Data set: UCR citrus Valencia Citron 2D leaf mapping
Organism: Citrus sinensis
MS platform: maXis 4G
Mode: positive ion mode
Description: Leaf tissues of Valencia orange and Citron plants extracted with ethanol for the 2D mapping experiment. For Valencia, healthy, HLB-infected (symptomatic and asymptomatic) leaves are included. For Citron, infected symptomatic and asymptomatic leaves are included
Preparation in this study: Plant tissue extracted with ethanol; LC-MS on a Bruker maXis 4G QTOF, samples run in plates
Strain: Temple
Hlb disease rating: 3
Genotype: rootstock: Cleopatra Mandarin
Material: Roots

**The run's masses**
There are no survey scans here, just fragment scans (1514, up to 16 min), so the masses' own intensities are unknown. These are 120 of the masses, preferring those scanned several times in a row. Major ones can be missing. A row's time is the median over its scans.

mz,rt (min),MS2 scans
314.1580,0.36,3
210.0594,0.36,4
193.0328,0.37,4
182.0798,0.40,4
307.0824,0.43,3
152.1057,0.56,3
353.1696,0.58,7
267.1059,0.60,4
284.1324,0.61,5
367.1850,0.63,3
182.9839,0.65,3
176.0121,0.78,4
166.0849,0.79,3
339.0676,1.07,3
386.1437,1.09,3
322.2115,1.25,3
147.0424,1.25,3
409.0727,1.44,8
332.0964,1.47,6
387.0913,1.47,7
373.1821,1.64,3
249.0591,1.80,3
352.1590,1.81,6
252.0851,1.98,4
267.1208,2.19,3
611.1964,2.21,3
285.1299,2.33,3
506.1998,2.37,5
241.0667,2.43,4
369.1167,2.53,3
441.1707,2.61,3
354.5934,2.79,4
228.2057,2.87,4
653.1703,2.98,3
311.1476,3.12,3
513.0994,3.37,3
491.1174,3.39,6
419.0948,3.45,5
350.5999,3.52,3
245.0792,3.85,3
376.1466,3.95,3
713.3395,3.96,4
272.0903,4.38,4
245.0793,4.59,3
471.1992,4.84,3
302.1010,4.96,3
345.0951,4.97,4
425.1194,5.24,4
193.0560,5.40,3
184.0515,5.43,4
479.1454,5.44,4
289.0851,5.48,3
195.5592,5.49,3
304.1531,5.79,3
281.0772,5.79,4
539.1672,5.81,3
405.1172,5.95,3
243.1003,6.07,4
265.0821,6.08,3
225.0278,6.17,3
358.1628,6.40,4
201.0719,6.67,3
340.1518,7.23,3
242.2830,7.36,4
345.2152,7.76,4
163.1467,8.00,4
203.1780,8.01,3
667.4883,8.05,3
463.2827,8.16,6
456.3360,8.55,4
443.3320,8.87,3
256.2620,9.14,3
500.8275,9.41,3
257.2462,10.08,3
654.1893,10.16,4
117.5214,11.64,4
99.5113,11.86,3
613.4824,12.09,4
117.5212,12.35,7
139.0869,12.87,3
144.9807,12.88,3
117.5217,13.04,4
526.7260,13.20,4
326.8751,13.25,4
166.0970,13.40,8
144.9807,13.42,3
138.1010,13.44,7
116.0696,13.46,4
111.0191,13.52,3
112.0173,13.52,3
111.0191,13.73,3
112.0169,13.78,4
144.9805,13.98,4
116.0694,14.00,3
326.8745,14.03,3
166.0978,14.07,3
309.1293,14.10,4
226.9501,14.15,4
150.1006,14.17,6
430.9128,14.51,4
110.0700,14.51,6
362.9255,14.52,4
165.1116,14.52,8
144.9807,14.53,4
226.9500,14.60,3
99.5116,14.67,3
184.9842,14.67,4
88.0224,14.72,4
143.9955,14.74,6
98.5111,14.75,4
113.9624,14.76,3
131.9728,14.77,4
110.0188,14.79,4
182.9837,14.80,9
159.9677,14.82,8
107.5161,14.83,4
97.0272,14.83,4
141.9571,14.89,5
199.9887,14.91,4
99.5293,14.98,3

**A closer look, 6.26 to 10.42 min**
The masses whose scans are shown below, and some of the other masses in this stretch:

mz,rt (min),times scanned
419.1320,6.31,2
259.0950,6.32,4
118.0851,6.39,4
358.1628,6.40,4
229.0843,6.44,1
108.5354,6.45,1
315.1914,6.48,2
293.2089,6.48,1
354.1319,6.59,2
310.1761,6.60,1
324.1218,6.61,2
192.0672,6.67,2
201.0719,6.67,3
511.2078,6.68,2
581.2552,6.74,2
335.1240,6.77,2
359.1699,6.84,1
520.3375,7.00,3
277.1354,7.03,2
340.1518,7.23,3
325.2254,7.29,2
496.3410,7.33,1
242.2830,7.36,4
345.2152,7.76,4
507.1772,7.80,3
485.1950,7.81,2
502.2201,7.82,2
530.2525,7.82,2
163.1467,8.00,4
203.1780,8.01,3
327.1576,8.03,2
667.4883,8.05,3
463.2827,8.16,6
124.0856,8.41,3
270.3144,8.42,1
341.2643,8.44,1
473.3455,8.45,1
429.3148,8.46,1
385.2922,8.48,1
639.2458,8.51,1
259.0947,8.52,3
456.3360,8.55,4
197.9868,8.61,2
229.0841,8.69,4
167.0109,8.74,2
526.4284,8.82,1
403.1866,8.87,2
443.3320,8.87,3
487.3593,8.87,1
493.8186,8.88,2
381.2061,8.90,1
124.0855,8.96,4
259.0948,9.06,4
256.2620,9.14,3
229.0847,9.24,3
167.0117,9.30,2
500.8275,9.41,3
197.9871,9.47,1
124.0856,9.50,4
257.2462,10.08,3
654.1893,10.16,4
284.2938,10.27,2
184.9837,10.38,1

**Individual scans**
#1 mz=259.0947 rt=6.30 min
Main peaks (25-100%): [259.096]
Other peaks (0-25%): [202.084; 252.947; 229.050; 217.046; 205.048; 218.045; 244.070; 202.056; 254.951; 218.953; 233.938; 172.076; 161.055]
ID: Composition C15H15O4+; not identified further. This scan alone may not settle the call.

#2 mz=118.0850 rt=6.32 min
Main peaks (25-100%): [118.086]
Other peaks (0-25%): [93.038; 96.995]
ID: Composition C5H12NO2+; not identified further. This scan alone may not settle the call.

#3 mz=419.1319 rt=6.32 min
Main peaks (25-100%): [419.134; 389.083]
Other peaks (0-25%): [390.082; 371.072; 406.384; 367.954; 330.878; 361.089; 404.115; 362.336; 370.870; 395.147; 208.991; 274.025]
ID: Composition C21H23O9+; not identified further. This scan alone may not settle the call.

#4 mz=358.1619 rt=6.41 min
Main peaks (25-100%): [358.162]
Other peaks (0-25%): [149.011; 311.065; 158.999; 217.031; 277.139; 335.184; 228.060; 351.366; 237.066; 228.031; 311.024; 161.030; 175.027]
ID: Best ion formula, uncertain: C20H24NO5+. This scan alone may not settle the call.

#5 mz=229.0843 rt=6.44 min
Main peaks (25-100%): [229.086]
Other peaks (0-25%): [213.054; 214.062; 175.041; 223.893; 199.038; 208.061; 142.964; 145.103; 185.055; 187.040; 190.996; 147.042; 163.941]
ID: Composition C14H13O3+; not identified further. This scan alone may not settle the call.

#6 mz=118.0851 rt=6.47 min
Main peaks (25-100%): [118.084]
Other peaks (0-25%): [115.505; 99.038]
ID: Best ion formula, uncertain: C5H12NO2+. This scan alone may not settle the call.

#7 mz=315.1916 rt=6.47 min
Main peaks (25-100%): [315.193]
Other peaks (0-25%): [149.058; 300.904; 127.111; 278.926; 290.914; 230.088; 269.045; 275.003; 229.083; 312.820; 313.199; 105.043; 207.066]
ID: Composition C18H28NaO3+; not identified further. This ion alone may not settle the call.

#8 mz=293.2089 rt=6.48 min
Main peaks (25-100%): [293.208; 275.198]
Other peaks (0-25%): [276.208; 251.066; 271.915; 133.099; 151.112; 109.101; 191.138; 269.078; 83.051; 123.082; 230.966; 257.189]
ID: Composition C18H29O3+; not identified further. This scan alone may not settle the call.
Peak assignments:
  293.208 C18H29O3+ precursor
  275.198 C18H27O2+ loss of H2O
  257.189 C18H25O+ loss of 2 H2O
  109.101 C8H13+ loss of C10H16O3

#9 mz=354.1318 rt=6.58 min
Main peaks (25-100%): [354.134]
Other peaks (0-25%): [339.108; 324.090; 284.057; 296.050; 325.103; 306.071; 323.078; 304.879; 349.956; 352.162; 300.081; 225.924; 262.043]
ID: Composition C20H20NO5+; not identified further. This scan alone may not settle the call.

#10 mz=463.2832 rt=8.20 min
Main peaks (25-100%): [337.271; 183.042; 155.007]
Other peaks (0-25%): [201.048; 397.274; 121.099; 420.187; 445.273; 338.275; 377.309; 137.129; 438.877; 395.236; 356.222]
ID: Best ion formula, uncertain: C23H44O7P+.

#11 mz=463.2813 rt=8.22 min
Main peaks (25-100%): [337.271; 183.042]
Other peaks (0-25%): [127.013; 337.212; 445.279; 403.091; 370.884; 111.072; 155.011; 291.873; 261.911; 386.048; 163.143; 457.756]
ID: Likely CCCCCC=CCC=CCCCCCCCC(=O)OCC(O)COP(=O)(O)OCC or a close isomer (C23H43O7P, [M+H]+). Much of the strong signal is not assigned to this ion.

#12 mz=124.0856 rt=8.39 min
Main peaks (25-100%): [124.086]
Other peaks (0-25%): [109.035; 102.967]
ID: Best ion formula, uncertain: C6H10N3+. This scan alone may not settle the call.

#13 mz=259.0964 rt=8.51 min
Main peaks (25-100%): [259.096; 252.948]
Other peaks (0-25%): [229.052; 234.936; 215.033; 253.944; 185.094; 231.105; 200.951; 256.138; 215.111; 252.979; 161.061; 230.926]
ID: Composition C15H15O4+; not identified further. This scan alone may not settle the call.

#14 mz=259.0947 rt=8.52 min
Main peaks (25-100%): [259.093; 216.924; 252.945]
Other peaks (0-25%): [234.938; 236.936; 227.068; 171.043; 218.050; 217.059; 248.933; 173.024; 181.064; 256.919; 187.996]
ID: Best ion formula, uncertain: C15H15O4+. This scan alone may not settle the call.

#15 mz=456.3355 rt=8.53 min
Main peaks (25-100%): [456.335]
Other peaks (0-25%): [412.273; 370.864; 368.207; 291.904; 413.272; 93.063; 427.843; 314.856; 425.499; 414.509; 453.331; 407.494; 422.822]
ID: [M]+ of C31H42N3, probably ethyl violet, CCN(CC)c1ccc(C(=C2C=CC(=[N+](CC)CC)C=C2)c2ccc(N(CC)CC)cc2)cc1.
Peak assignments:
  456.335 C31H42N3+ precursor
  412.273 C28H34N3+ loss of C3H8
Candidates for C31H42N3 [M]+, with the chance of each:
  83% ethyl violet, CCN(CC)c1ccc(C(=C2C=CC(=[N+](CC)CC)C=C2)c2ccc(N(CC)CC)cc2)cc1
  17% not listed

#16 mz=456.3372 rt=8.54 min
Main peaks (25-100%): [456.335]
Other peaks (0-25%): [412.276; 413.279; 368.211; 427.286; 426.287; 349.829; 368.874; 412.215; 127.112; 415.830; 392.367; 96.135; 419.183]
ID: Likely formula C31H42N3 ([M]+, ion C31H42N3+).

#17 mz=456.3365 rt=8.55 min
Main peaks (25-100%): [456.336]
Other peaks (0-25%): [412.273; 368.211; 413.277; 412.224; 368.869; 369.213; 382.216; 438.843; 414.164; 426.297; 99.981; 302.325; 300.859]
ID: Best ion formula, uncertain: C31H42N3+.
Peak assignments:
  456.336 C31H42N3+ precursor
  412.273 C28H34N3+ loss of C3H8

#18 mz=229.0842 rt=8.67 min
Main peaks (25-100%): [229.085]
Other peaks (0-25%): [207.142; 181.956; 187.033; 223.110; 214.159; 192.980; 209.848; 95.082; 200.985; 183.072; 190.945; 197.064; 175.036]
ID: Composition C14H13O3+; not identified further. This scan alone may not settle the call.

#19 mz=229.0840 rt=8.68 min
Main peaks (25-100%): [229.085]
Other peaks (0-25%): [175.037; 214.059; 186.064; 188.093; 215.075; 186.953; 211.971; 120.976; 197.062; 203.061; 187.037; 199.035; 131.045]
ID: Composition C14H13O3+; not identified further. This scan alone may not settle the call.

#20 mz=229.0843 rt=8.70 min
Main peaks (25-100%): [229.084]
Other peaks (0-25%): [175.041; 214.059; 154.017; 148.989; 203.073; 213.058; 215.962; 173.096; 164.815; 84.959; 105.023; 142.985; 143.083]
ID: Composition C14H13O3+; not identified further. This scan alone may not settle the call.

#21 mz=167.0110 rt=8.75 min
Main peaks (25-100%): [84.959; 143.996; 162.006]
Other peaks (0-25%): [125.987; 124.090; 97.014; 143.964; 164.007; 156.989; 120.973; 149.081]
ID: Reads as inorganic or metal-containing ion.

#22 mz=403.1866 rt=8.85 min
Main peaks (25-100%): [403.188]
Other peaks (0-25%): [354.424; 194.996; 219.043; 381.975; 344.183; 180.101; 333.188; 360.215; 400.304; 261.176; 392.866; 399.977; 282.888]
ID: Best ion formula, uncertain: C24H28NaO4+. This ion alone may not settle the call.

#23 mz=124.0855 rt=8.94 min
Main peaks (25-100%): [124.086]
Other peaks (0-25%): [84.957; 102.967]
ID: Reads as inorganic or metal-containing ion. This scan alone may not settle the call.

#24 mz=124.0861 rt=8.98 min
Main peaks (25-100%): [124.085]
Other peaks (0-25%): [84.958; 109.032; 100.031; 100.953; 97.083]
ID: Best ion formula, uncertain: C6H10N3+. This scan alone may not settle the call.

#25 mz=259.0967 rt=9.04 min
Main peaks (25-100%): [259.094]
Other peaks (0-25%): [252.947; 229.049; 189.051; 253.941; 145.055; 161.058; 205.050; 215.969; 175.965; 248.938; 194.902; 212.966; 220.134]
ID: Composition C15H15O4+; not identified further. This scan alone may not settle the call.

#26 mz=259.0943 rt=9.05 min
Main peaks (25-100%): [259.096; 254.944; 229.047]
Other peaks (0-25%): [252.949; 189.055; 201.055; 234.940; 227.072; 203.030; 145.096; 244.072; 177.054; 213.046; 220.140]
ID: Composition C15H15O4+; not identified further. This scan alone may not settle the call.

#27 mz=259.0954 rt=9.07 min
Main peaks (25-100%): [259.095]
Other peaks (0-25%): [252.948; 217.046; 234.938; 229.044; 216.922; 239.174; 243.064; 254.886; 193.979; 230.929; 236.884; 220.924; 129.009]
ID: Composition C15H15O4+; not identified further. This scan alone may not settle the call.

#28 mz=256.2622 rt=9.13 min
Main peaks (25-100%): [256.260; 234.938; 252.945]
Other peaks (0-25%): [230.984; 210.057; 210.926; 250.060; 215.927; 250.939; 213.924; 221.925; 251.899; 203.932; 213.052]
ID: Best ion formula, uncertain: C16H34NO+. This scan alone may not settle the call.

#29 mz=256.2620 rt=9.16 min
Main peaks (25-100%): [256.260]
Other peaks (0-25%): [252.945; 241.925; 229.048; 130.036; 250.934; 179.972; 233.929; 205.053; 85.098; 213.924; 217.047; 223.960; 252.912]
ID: Best ion formula, uncertain: C16H34NO+. This scan alone may not settle the call.

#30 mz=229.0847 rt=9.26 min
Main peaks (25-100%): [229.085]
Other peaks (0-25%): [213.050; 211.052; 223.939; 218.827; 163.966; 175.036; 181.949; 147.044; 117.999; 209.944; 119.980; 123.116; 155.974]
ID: Composition C14H13O3+; not identified further. This scan alone may not settle the call.

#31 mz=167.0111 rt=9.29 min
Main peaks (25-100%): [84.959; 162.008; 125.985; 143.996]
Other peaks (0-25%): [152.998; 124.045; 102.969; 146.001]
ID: Reads as inorganic or metal-containing ion.

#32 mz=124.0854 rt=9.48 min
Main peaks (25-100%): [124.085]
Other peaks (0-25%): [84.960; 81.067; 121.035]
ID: Reads as inorganic or metal-containing ion. This scan alone may not settle the call.

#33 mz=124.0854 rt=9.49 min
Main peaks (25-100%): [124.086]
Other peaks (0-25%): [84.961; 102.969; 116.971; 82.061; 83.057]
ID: Reads as inorganic or metal-containing ion. This scan alone may not settle the call.

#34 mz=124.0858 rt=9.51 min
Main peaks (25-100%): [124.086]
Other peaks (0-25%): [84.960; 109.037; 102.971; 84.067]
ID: Composition C6H10N3+; not identified further. This scan alone may not settle the call.

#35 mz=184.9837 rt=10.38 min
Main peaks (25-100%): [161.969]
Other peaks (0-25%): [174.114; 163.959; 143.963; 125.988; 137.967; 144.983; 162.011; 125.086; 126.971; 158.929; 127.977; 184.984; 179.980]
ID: Reads as inorganic or metal-containing ion. This scan alone may not settle the call.

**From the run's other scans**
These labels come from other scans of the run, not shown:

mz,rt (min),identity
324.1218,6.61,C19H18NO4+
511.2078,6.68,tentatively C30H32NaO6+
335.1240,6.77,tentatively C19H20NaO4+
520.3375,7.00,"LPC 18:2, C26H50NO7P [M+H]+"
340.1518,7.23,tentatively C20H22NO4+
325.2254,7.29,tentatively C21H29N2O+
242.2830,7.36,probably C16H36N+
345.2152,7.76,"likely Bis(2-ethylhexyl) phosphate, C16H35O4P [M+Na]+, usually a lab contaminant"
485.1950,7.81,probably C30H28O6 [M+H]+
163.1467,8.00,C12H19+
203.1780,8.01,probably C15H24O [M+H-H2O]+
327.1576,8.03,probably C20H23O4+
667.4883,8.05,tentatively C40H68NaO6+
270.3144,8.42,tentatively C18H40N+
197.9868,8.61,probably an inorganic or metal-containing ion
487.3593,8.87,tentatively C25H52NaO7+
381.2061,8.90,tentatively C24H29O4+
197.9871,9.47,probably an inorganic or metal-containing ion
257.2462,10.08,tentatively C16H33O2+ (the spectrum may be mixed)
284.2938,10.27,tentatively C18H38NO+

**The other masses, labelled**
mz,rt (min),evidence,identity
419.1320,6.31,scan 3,probably C21H23O9+
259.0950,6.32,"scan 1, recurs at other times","probably C15H15O4+ (perhaps background, or a peak's tail)"
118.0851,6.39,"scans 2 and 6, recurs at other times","probably C5H12NO2+ (perhaps background, or a peak's tail)"
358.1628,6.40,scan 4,tentatively C20H24NO5+
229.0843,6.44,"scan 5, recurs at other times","probably C14H13O3+ (perhaps background, or a peak's tail)"
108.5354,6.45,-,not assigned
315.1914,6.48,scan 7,probably C18H28NaO3+
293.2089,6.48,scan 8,probably C18H29O3+
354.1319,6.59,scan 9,probably C20H20NO5+
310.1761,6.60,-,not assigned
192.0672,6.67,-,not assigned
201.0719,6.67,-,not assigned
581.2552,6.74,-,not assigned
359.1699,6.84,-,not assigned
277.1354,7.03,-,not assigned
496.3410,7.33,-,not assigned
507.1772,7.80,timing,probably [M+Na]+ of the molecule that gives 485.1950 (C30H28O6)
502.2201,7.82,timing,probably [M+NH4]+ of the molecule that gives 485.1950 (C30H28O6)
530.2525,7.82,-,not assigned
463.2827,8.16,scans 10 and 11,"likely CCCCCC=CCC=CCCCCCCCC(=O)OCC(O)COP(=O)(O)OCC or an isomer, C23H43O7P [M+H]+ (the spectrum may be mixed)"
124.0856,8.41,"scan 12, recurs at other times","tentatively C6H10N3+ (perhaps background, or a peak's tail)"
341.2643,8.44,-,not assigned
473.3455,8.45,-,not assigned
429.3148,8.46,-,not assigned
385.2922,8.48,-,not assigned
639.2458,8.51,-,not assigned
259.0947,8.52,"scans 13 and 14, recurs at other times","probably C15H15O4+ (perhaps background, or a peak's tail)"
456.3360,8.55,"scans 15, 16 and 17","likely ethyl violet, C31H42N3 [M]+, usually a lab contaminant"
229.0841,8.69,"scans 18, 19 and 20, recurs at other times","probably C14H13O3+ (perhaps background, or a peak's tail)"
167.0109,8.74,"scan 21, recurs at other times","probably an inorganic or metal-containing ion (perhaps background, or a peak's tail)"
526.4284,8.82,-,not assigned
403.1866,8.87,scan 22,tentatively C24H28NaO4+
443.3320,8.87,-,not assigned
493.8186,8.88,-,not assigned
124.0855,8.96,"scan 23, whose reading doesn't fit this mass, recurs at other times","not assigned (perhaps background, or a peak's tail)"
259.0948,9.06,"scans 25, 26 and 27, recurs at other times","probably C15H15O4+ (perhaps background, or a peak's tail)"
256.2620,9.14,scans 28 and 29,tentatively C16H34NO+
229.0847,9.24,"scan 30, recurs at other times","probably C14H13O3+ (perhaps background, or a peak's tail)"
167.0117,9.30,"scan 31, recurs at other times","probably an inorganic or metal-containing ion (perhaps background, or a peak's tail)"
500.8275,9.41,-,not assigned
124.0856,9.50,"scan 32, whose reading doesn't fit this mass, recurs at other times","not assigned (perhaps background, or a peak's tail)"
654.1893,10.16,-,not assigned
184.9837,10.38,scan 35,probably an inorganic or metal-containing ion

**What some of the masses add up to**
- At 7.81 min, 3 masses probably come from one molecule, C30H28O6: 485.1950 [M+H]+, 507.1772 [M+Na]+ and 502.2201 [M+NH4]+.